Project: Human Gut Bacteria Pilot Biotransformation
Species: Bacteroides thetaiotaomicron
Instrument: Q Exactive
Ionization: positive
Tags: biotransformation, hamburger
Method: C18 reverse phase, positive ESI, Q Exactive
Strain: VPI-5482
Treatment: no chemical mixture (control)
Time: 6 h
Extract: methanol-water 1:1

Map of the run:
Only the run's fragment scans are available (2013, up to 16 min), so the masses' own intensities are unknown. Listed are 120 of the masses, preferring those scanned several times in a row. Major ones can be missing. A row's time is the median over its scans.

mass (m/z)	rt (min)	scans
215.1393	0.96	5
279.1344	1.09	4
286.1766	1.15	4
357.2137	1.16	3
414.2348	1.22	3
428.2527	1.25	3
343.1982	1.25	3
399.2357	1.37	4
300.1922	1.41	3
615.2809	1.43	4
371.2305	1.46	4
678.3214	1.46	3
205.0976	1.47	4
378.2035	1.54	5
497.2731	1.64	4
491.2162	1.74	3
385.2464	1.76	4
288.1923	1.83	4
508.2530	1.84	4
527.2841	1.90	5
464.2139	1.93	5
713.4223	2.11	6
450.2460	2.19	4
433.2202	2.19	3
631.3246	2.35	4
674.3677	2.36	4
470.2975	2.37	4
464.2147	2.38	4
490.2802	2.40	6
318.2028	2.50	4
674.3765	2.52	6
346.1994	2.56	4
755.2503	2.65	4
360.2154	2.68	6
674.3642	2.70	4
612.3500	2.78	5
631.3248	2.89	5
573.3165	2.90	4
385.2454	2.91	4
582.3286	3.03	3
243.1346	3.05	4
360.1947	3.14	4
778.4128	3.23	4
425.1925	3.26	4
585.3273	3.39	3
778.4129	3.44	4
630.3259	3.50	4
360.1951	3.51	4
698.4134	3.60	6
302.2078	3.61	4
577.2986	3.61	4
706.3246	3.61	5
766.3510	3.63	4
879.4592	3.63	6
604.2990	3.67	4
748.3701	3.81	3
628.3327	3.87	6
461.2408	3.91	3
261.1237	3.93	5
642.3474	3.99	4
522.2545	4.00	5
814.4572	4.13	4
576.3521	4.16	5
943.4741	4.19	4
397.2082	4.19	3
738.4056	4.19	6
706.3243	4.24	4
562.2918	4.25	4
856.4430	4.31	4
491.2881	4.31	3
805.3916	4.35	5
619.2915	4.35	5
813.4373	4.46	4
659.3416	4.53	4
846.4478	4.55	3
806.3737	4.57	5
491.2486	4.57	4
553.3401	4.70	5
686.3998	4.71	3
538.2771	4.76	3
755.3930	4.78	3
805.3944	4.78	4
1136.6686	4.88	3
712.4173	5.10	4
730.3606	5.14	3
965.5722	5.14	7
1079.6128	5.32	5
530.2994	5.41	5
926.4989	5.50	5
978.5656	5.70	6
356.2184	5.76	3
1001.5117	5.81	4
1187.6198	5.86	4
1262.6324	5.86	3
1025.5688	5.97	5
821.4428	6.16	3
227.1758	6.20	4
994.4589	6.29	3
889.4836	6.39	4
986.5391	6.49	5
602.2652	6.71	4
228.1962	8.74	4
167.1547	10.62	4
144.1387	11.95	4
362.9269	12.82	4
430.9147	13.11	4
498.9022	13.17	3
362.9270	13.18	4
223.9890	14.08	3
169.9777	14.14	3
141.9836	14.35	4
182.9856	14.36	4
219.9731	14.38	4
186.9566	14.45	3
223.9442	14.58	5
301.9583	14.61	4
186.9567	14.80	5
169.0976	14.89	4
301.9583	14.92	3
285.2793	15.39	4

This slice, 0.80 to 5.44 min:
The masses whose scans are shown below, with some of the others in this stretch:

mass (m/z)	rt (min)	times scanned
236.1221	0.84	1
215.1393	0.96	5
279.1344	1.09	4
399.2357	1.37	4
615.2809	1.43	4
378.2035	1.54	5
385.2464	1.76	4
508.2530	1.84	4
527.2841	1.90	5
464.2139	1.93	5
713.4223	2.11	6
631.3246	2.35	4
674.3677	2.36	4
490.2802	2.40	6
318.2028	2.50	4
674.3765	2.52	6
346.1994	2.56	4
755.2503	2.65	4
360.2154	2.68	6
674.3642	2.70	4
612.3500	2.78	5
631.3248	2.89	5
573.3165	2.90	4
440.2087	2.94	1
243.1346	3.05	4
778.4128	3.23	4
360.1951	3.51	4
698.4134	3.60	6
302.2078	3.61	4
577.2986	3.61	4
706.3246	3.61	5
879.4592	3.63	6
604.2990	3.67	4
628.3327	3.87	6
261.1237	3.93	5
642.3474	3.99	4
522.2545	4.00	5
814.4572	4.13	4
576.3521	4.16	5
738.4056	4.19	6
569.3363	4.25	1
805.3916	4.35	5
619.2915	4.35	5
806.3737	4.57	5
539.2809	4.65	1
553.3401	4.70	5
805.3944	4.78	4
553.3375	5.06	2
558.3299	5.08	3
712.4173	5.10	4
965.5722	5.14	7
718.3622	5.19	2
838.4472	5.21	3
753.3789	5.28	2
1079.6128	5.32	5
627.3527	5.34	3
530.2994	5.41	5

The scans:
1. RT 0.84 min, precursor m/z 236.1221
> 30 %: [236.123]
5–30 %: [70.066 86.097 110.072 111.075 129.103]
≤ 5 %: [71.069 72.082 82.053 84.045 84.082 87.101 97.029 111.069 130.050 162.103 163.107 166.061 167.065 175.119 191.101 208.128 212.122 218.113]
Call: [M+H]+ of C11H14N4O2, probably Cyclo(his-pro), O=C1C(Cc2cnc[nH]2)N=C(O)C2CCCN12. What was isolated is the M+1 isotope of that ion.

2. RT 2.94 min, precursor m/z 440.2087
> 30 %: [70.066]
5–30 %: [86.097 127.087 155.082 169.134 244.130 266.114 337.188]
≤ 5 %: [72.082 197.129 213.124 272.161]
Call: Low-mass fragments fit 169.134 C9H17N2O+, 155.082 C7H11N2O2+, 127.087 C6H11N2O+, 86.097 C5H12N+.

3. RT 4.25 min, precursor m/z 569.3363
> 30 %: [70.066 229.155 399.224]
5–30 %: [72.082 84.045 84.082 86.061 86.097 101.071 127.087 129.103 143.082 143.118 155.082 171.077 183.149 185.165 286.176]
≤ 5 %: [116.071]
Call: Low-mass fragments fit 171.077 C7H11N2O3+, 155.082 C7H11N2O2+, 143.082 C6H11N2O2+, 129.103 C6H13N2O+, 127.087 C6H11N2O+, 101.071 C4H9N2O+, 86.097 C5H12N+, 86.061 C4H8NO+, 84.082 C5H10N+, 84.045 C4H6NO+, 72.082 C4H10N+, 70.066 C4H8N+.

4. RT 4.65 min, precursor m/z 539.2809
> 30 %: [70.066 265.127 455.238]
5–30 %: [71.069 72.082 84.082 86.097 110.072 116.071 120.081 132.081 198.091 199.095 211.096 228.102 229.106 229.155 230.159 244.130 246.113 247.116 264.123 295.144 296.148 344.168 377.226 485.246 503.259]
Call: Ion C26H40N3O9+, likely [M+H]+ of C26H39N3O9; structure open. Class: Carboxylic acids and derivatives. What was isolated is the M+1 isotope of that ion.

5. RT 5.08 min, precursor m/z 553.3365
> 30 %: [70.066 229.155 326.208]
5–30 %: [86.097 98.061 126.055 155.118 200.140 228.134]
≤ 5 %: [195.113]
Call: Tentatively CCC(C)C(NC(=O)C(N)CC(N)=O)C(=O)N1CCCC1C(=O)N1CCCC1C(=O)NC(CC(C)C)C(=O)O or a related isomer (C26H44N6O7, [M+H]+). Class: Polypeptides. This scan alone may not settle the call.
Peak assignments: 326.208 C16H28N3O4+; 229.155 C11H21N2O3+; 228.134 C10H18N3O3+; 200.140 C9H18N3O2+; 195.113 C10H15N2O2+; 155.118 C8H15N2O+; 126.055 C6H8NO2+; 98.061 C5H8NO+; 86.097 C5H12N+; 70.066 C4H8N+

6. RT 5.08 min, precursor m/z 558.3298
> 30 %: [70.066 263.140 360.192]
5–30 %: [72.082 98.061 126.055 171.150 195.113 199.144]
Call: Likely CC(C)C(N)C(=O)NC(C(=O)N1CCCC1C(=O)N1CCCC1C(=O)NC(Cc1ccccc1)C(=O)O)C(C)C or a close isomer (C29H43N5O6, [M+H]+).
Peak assignments: 360.192 C19H26N3O4+; 263.140 C14H19N2O3+; 199.144 C10H19N2O2+; 195.113 C10H15N2O2+; 171.150 C9H19N2O+; 126.055 C6H8NO2+; 98.061 C5H8NO+; 72.082 C4H10N+; 70.066 C4H8N+

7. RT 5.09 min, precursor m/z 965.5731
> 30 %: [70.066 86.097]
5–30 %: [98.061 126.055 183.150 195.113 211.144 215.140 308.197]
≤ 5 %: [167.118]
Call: Ion formula probably C45H77N10O13+.
Possible structures for C45H76N10O13 [M+H]+ (probability): CCC(C)C(N)C(=O)N1CCCC1C(=O)N1CCCC1C(=O)NC(CC(C)C)C(=O)NC(C(=O)NC(CCC(N)=O)C(=O)NC(C(=O)N1CCCC1C(=O)NC(C(=O)O)C(C)C)C(C)O)C(C)O: 12%; none of these: 88%
Peak assignments: 308.197 C16H26N3O3+; 215.140 C10H19N2O3+; 211.144 C11H19N2O2+; 195.113 C10H15N2O2+; 183.150 C10H19N2O+; 167.118 C9H15N2O+; 126.055 C6H8NO2+; 98.061 C5H8NO+; 86.097 C5H12N+; 70.066 C4H8N+

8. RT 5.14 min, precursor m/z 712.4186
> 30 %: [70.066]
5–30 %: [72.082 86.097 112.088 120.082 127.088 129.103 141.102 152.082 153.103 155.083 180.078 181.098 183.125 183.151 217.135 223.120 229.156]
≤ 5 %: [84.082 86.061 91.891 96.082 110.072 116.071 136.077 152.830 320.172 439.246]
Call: Low-mass fragments fit 153.103 C8H13N2O+, 152.082 C7H10N3O+, 141.102 C7H13N2O+, 86.097 C5H12N+.

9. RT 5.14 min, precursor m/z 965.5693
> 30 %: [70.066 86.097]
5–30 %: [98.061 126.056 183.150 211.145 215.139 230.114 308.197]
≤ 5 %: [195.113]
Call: Ion formula probably C45H77N10O13+.
Possible structures for C45H76N10O13 [M+H]+ (probability): CCC(C)C(N)C(=O)N1CCCC1C(=O)N1CCCC1C(=O)NC(CC(C)C)C(=O)NC(C(=O)NC(CCC(N)=O)C(=O)NC(C(=O)N1CCCC1C(=O)NC(C(=O)O)C(C)C)C(C)O)C(C)O: 12%; none of these: 88%
Peak assignments: 308.197 C16H26N3O3+; 230.114 C9H16N3O4+; 215.139 C10H19N2O3+; 211.145 C11H19N2O2+; 195.113 C10H15N2O2+; 183.150 C10H19N2O+; 126.056 C6H8NO2+; 98.061 C5H8NO+; 86.097 C5H12N+; 70.066 C4H8N+

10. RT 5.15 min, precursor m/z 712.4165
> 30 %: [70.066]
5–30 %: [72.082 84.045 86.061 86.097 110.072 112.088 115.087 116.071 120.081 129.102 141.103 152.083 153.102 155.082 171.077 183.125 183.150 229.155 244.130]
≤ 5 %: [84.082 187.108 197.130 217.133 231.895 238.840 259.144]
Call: Ion formula probably C33H56N7O10+. What was isolated is the M+2 isotope of that ion.

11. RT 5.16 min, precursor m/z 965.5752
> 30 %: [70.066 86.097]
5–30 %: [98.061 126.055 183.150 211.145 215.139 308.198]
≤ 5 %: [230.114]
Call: Low-mass fragments fit 126.055 C6H8NO2+, 98.061 C5H8NO+, 86.097 C5H12N+.

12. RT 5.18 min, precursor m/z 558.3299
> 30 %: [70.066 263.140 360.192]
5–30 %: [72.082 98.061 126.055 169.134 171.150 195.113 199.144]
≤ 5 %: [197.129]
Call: Likely CC(C)C(N)C(=O)NC(C(=O)N1CCCC1C(=O)N1CCCC1C(=O)NC(Cc1ccccc1)C(=O)O)C(C)C or a close isomer (C29H43N5O6, [M+H]+).
Peak assignments: 360.192 C19H26N3O4+; 263.140 C14H19N2O3+; 199.144 C10H19N2O2+; 197.129 C10H17N2O2+; 195.113 C10H15N2O2+; 171.150 C9H19N2O+; 169.134 C9H17N2O+; 126.055 C6H8NO2+; 98.061 C5H8NO+; 72.082 C4H10N+; 70.066 C4H8N+

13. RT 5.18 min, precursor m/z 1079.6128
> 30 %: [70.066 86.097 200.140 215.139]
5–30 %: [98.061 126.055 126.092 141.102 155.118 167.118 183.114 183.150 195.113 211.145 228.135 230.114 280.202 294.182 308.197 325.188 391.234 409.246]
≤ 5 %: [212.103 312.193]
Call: Tentatively CCC(C)C(NC(=O)C(N)CC(N)=O)C(=O)N1CCCC1C(=O)N1CCCC1C(=O)NC(CC(C)C)C(=O)NC(C(=O)NC(CCC(N)=O)C(=O)NC(C(=O)N1CCCC1C(=O)NC(C(=O)O)C(C)C)C(C)O)C(C)O or a related isomer (C49H82N12O15, [M+H]+).
Possible structures for C49H82N12O15 [M+H]+ (probability): CCC(C)C(NC(=O)C(N)CC(N)=O)C(=O)N1CCCC1C(=O)N1CCCC1C(=O)NC(CC(C)C)C(=O)NC(C(=O)NC(CCC(N)=O)C(=O)NC(C(=O)N1CCCC1C(=O)NC(C(=O)O)C(C)C)C(C)O)C(C)O: 25%; none of these: 75%
Peak assignments: 308.197 C16H26N3O3+; 294.182 C15H24N3O3+; 280.202 C15H26N3O2+; 230.114 C9H16N3O4+; 228.135 C10H18N3O3+; 215.139 C10H19N2O3+; 212.103 C9H14N3O3+; 211.145 C11H19N2O2+; 200.140 C9H18N3O2+; 195.113 C10H15N2O2+; 183.150 C10H19N2O+; 183.114 C9H15N2O2+; 167.118 C9H15N2O+; 155.118 C8H15N2O+; 141.102 C7H13N2O+; 126.092 C7H12NO+; 126.055 C6H8NO2+; 98.061 C5H8NO+; 86.097 C5H12N+; 70.066 C4H8N+

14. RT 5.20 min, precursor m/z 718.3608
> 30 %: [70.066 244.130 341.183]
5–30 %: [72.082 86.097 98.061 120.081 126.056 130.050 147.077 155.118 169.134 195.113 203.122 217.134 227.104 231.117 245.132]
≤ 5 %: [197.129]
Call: Tentatively CSCCC(NC(=O)C(N)C(C)C)C(=O)NC(Cc1ccccc1)C(=O)N1CCCC1C(=O)N1CCCC1C(=O)NC(CCC(N)=O)C(=O)O or a related isomer (C34H51N7O8S, [M+H]+).
Peak assignments: 341.183 C15H25N4O5+; 244.130 C10H18N3O4+; 227.104 C10H15N2O4+; 217.134 C13H17N2O+; 203.122 C9H19N2OS+; 197.129 C10H17N2O2+; 195.113 C10H15N2O2+; 169.134 C9H17N2O+; 155.118 C8H15N2O+; 147.077 C5H11N2O3+; 130.050 C5H8NO3+; 126.056 C6H8NO2+; 120.081 C8H10N+; 98.061 C5H8NO+; 86.097 C5H12N+; 72.082 C4H10N+; 70.066 C4H8N+

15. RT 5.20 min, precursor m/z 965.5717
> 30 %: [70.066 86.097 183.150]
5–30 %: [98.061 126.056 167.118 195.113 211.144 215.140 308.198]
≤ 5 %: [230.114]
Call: Ion formula probably C45H77N10O13+.
Possible structures for C45H76N10O13 [M+H]+ (probability): CCC(C)C(N)C(=O)N1CCCC1C(=O)N1CCCC1C(=O)NC(CC(C)C)C(=O)NC(C(=O)NC(CCC(N)=O)C(=O)NC(C(=O)N1CCCC1C(=O)NC(C(=O)O)C(C)C)C(C)O)C(C)O: 12%; none of these: 88%
Peak assignments: 308.198 C16H26N3O3+; 230.114 C9H16N3O4+; 215.140 C10H19N2O3+; 211.144 C11H19N2O2+; 195.113 C10H15N2O2+; 183.150 C10H19N2O+; 167.118 C9H15N2O+; 126.056 C6H8NO2+; 98.061 C5H8NO+; 86.097 C5H12N+; 70.066 C4H8N+

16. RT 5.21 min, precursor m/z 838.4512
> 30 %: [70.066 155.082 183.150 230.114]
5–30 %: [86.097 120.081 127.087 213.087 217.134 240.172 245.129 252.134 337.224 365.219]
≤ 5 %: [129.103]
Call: Tentatively CCC(C)C(NC(=O)C1CCCN1C(=O)CNC(=O)C1CCCN1C(=O)C(Cc1ccccc1)NC(=O)C1CCCN1)C(=O)N1CCCC1C(=O)NC(CC(N)=O)C(=O)O or a related isomer (C41H59N9O10, [M+H]+).
Possible structures for C41H59N9O10 [M+H]+ (probability): CCC(C)C(NC(=O)C1CCCN1C(=O)CNC(=O)C1CCCN1C(=O)C(Cc1ccccc1)NC(=O)C1CCCN1)C(=O)N1CCCC1C(=O)NC(CC(N)=O)C(=O)O: 42%; CC(C)CC(NC(=O)C1CCCN1C(=O)CNC(=O)C1CCCN1C(=O)C(Cc1ccccc1)NC(=O)C1CCCN1)C(=O)N1CCCC1C(=O)NC(CC(N)=O)C(=O)O (in silico): 3%; none of these: 55%
Peak assignments: 252.134 C12H18N3O3+; 245.129 C14H17N2O2+; 240.172 C12H22N3O2+; 230.114 C9H16N3O4+; 217.134 C13H17N2O+; 213.087 C9H13N2O4+; 183.150 C10H19N2O+; 155.082 C7H11N2O2+; 129.103 C6H13N2O+; 127.087 C6H11N2O+; 120.081 C8H10N+; 86.097 C5H12N+; 70.066 C4H8N+

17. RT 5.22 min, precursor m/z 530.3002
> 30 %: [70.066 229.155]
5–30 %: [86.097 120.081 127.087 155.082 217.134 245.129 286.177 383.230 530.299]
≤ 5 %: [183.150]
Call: Tentatively CCC(C)C(NC(=O)C1CCCN1C(=O)CNC(=O)C1CCCN1C(=O)C(N)Cc1ccccc1)C(=O)O or a related isomer (C27H39N5O6, [M+H]+).
Possible structures for C27H39N5O6 [M+H]+ (probability): CCC(C)C(NC(=O)C1CCCN1C(=O)CNC(=O)C1CCCN1C(=O)C(N)Cc1ccccc1)C(=O)O: 40%; CC(C)CC(NC(=O)C1CCCN1C(=O)CNC(=O)C1CCCN1C(=O)C(N)Cc1ccccc1)C(=O)O (in silico): 4%; none of these: 56%
Peak assignments: 530.299 C27H40N5O6+ precursor; 383.230 C18H31N4O5+; 286.177 C13H24N3O4+; 245.129 C14H17N2O2+; 229.155 C11H21N2O3+; 217.134 C13H17N2O+; 183.150 C10H19N2O+; 155.082 C7H11N2O2+; 127.087 C6H11N2O+; 120.081 C8H10N+; 86.097 C5H12N+; 70.066 C4H8N+

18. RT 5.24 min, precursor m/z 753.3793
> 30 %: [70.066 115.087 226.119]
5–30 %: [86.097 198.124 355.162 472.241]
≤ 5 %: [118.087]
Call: Ion C33H53N8O12+, likely [M+H]+ of C33H52N8O12; structure open.
Possible structures for C33H52N8O12 [M+H]+ (probability): CC(C)CC(NC(=O)CNC(=O)C1CCC(=O)N1)C(=O)N1CCCC1C(=O)NC(CCC(N)=O)C(=O)NC(CCC(=O)O)C(=O)NC(C(=O)O)C(C)C (in silico): 6%; CCC(C)C(NC(=O)CNC(=O)C1CCC(=O)N1)C(=O)N1CCCC1C(=O)NC(CCC(N)=O)C(=O)NC(CCC(=O)O)C(=O)NC(C(=O)O)C(C)C (in silico): 4%; none of these: 90%
Peak assignments: 226.119 C10H16N3O3+; 198.124 C9H16N3O2+; 118.087 C5H12NO2+; 115.087 C5H11N2O+; 86.097 C5H12N+; 70.066 C4H8N+

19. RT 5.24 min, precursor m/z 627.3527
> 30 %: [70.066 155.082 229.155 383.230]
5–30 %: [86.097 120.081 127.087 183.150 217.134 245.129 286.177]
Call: Likely Isoleucine, L-prolyl-phenylalanyl-prolylglycyl-prolyl-, CCC(C)C(NC(=O)C1CCCN1C(=O)CNC(=O)C1CCCN1C(=O)C(Cc1ccccc1)NC(=O)C1CCCN1)C(=O)O or a close isomer (C32H46N6O7, [M+H]+). Class: Polypeptides.
Peak assignments: 383.230 C18H31N4O5+; 286.177 C13H24N3O4+; 245.129 C14H17N2O2+; 229.155 C11H21N2O3+; 217.134 C13H17N2O+; 183.150 C10H19N2O+; 155.082 C7H11N2O2+; 127.087 C6H11N2O+; 120.081 C8H10N+; 86.097 C5H12N+; 70.066 C4H8N+

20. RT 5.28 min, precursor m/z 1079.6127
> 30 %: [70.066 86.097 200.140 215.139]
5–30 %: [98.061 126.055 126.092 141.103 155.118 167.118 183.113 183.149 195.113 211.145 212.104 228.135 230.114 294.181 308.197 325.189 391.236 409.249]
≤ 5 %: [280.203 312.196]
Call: Tentatively CCC(C)C(NC(=O)C(N)CC(N)=O)C(=O)N1CCCC1C(=O)N1CCCC1C(=O)NC(CC(C)C)C(=O)NC(C(=O)NC(CCC(N)=O)C(=O)NC(C(=O)N1CCCC1C(=O)NC(C(=O)O)C(C)C)C(C)O)C(C)O or a related isomer (C49H82N12O15, [M+H]+).
Possible structures for C49H82N12O15 [M+H]+ (probability): CCC(C)C(NC(=O)C(N)CC(N)=O)C(=O)N1CCCC1C(=O)N1CCCC1C(=O)NC(CC(C)C)C(=O)NC(C(=O)NC(CCC(N)=O)C(=O)NC(C(=O)N1CCCC1C(=O)NC(C(=O)O)C(C)C)C(C)O)C(C)O: 25%; none of these: 75%
Peak assignments: 409.249 C25H33N2O3+; 308.197 C16H26N3O3+; 294.181 C15H24N3O3+; 280.203 C15H26N3O2+; 230.114 C9H16N3O4+; 228.135 C10H18N3O3+; 215.139 C10H19N2O3+; 212.104 C9H14N3O3+; 211.145 C11H19N2O2+; 200.140 C9H18N3O2+; 195.113 C10H15N2O2+; 183.149 C10H19N2O+; 183.113 C9H15N2O2+; 167.118 C9H15N2O+; 155.118 C8H15N2O+; 141.103 C7H13N2O+; 126.092 C7H12NO+; 126.055 C6H8NO2+; 98.061 C5H8NO+; 86.097 C5H12N+; 70.066 C4H8N+

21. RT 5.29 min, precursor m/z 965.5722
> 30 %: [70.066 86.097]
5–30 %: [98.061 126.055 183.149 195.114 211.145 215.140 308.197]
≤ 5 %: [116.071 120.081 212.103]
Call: Ion formula probably C45H77N10O13+.
Possible structures for C45H76N10O13 [M+H]+ (probability): CCC(C)C(N)C(=O)N1CCCC1C(=O)N1CCCC1C(=O)NC(CC(C)C)C(=O)NC(C(=O)NC(CCC(N)=O)C(=O)NC(C(=O)N1CCCC1C(=O)NC(C(=O)O)C(C)C)C(C)O)C(C)O: 12%; none of these: 88%
Peak assignments: 308.197 C16H26N3O3+; 215.140 C10H19N2O3+; 212.103 C9H14N3O3+; 211.145 C11H19N2O2+; 195.114 C10H15N2O2+; 183.149 C10H19N2O+; 126.055 C6H8NO2+; 120.081 C8H10N+; 116.071 C5H10NO2+; 98.061 C5H8NO+; 86.097 C5H12N+; 70.066 C4H8N+

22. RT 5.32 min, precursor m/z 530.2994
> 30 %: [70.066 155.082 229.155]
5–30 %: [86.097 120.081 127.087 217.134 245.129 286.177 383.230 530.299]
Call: Tentatively CCC(C)C(NC(=O)C1CCCN1C(=O)CNC(=O)C1CCCN1C(=O)C(N)Cc1ccccc1)C(=O)O or a related isomer (C27H39N5O6, [M+H]+).
Possible structures for C27H39N5O6 [M+H]+ (probability): CCC(C)C(NC(=O)C1CCCN1C(=O)CNC(=O)C1CCCN1C(=O)C(N)Cc1ccccc1)C(=O)O: 40%; CC(C)CC(NC(=O)C1CCCN1C(=O)CNC(=O)C1CCCN1C(=O)C(N)Cc1ccccc1)C(=O)O (in silico): 4%; none of these: 56%
Peak assignments: 530.299 C27H40N5O6+ precursor; 383.230 C18H31N4O5+; 286.177 C13H24N3O4+; 245.129 C14H17N2O2+; 229.155 C11H21N2O3+; 217.134 C13H17N2O+; 155.082 C7H11N2O2+; 127.087 C6H11N2O+; 120.081 C8H10N+; 86.097 C5H12N+; 70.066 C4H8N+

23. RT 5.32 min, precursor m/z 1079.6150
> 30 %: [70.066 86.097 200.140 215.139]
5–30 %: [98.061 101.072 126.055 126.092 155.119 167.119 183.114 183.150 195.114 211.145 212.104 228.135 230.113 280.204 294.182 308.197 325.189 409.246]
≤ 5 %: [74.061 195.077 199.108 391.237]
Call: Tentatively CCC(C)C(NC(=O)C(N)CC(N)=O)C(=O)N1CCCC1C(=O)N1CCCC1C(=O)NC(CC(C)C)C(=O)NC(C(=O)NC(CCC(N)=O)C(=O)NC(C(=O)N1CCCC1C(=O)NC(C(=O)O)C(C)C)C(C)O)C(C)O or a related isomer (C49H82N12O15, [M+H]+).
Possible structures for C49H82N12O15 [M+H]+ (probability): CCC(C)C(NC(=O)C(N)CC(N)=O)C(=O)N1CCCC1C(=O)N1CCCC1C(=O)NC(CC(C)C)C(=O)NC(C(=O)NC(CCC(N)=O)C(=O)NC(C(=O)N1CCCC1C(=O)NC(C(=O)O)C(C)C)C(C)O)C(C)O: 25%; none of these: 75%
Peak assignments: 308.197 C16H26N3O3+; 294.182 C15H24N3O3+; 230.113 C9H16N3O4+; 228.135 C10H18N3O3+; 215.139 C10H19N2O3+; 212.104 C9H14N3O3+; 211.145 C11H19N2O2+; 200.140 C9H18N3O2+; 199.108 C9H15N2O3+; 195.114 C10H15N2O2+; 195.077 C9H11N2O3+; 183.150 C10H19N2O+; 183.114 C9H15N2O2+; 167.119 C9H15N2O+; 155.119 C8H15N2O+; 126.092 C7H12NO+; 126.055 C6H8NO2+; 101.072 C4H9N2O+; 98.061 C5H8NO+; 86.097 C5H12N+; 74.061 C3H8NO+; 70.066 C4H8N+

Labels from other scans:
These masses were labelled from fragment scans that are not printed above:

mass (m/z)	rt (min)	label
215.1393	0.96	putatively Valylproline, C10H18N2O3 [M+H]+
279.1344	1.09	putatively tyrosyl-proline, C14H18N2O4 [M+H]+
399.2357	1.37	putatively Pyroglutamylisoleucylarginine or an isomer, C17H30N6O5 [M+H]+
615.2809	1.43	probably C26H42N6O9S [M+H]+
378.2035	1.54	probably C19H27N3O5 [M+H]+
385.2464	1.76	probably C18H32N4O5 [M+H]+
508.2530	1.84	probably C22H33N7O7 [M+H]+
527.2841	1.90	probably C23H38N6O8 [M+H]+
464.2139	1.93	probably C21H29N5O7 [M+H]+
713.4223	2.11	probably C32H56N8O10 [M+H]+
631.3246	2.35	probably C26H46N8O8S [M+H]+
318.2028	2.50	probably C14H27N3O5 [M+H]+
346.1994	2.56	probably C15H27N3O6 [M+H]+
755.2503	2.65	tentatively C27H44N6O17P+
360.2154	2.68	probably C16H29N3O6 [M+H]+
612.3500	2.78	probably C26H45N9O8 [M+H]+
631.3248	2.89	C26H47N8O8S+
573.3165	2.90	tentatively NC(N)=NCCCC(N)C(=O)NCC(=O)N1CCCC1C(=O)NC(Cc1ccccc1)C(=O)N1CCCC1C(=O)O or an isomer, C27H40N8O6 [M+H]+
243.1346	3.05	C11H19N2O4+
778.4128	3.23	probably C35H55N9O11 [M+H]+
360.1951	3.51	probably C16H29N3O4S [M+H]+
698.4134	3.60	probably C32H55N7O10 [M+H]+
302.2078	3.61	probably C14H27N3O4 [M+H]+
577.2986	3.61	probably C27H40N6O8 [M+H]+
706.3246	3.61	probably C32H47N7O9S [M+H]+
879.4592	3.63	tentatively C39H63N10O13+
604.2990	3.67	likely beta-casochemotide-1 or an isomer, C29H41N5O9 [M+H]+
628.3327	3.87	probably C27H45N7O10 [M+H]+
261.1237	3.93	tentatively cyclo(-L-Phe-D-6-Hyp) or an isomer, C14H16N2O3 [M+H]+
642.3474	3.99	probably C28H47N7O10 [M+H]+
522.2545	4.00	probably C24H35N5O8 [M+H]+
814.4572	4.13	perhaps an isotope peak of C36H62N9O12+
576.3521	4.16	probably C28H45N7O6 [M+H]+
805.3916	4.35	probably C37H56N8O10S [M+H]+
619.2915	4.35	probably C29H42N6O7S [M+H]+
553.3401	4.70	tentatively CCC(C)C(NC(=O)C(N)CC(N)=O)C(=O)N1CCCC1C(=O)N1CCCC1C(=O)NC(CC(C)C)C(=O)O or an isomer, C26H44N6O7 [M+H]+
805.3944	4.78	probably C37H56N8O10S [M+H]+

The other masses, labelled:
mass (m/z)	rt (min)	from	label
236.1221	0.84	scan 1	perhaps an isotope peak of C11H15N4O2+
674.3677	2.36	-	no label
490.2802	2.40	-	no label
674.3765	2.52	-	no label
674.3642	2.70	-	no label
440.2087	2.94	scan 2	no label
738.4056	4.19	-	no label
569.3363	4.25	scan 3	no label
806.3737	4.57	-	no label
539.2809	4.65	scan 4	perhaps an isotope peak of C26H40N3O9+
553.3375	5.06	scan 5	tentatively CCC(C)C(NC(=O)C(N)CC(N)=O)C(=O)N1CCCC1C(=O)N1CCCC1C(=O)NC(CC(C)C)C(=O)O or an isomer, C26H44N6O7 [M+H]+
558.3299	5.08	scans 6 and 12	likely CC(C)C(N)C(=O)NC(C(=O)N1CCCC1C(=O)N1CCCC1C(=O)NC(Cc1ccccc1)C(=O)O)C(C)C or an isomer, C29H43N5O6 [M+H]+
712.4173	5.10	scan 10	perhaps an isotope peak of C33H56N7O10+
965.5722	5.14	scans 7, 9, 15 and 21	tentatively C45H77N10O13+
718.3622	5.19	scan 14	tentatively CSCCC(NC(=O)C(N)C(C)C)C(=O)NC(Cc1ccccc1)C(=O)N1CCCC1C(=O)N1CCCC1C(=O)NC(CCC(N)=O)C(=O)O or an isomer, C34H51N7O8S [M+H]+
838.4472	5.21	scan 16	tentatively CCC(C)C(NC(=O)C1CCCN1C(=O)CNC(=O)C1CCCN1C(=O)C(Cc1ccccc1)NC(=O)C1CCCN1)C(=O)N1CCCC1C(=O)NC(CC(N)=O)C(=O)O or an isomer, C41H59N9O10 [M+H]+
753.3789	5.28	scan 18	probably C33H52N8O12 [M+H]+
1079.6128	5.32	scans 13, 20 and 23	tentatively CCC(C)C(NC(=O)C(N)CC(N)=O)C(=O)N1CCCC1C(=O)N1CCCC1C(=O)NC(CC(C)C)C(=O)NC(C(=O)NC(CCC(N)=O)C(=O)NC(C(=O)N1CCCC1C(=O)NC(C(=O)O)C(C)C)C(C)O)C(C)O or an isomer, C49H82N12O15 [M+H]+
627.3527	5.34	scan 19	likely Isoleucine, L-prolyl-phenylalanyl-prolylglycyl-prolyl- or an isomer, C32H46N6O7 [M+H]+
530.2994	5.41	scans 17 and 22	tentatively CCC(C)C(NC(=O)C1CCCN1C(=O)CNC(=O)C1CCCN1C(=O)C(N)Cc1ccccc1)C(=O)O or an isomer, C27H39N5O6 [M+H]+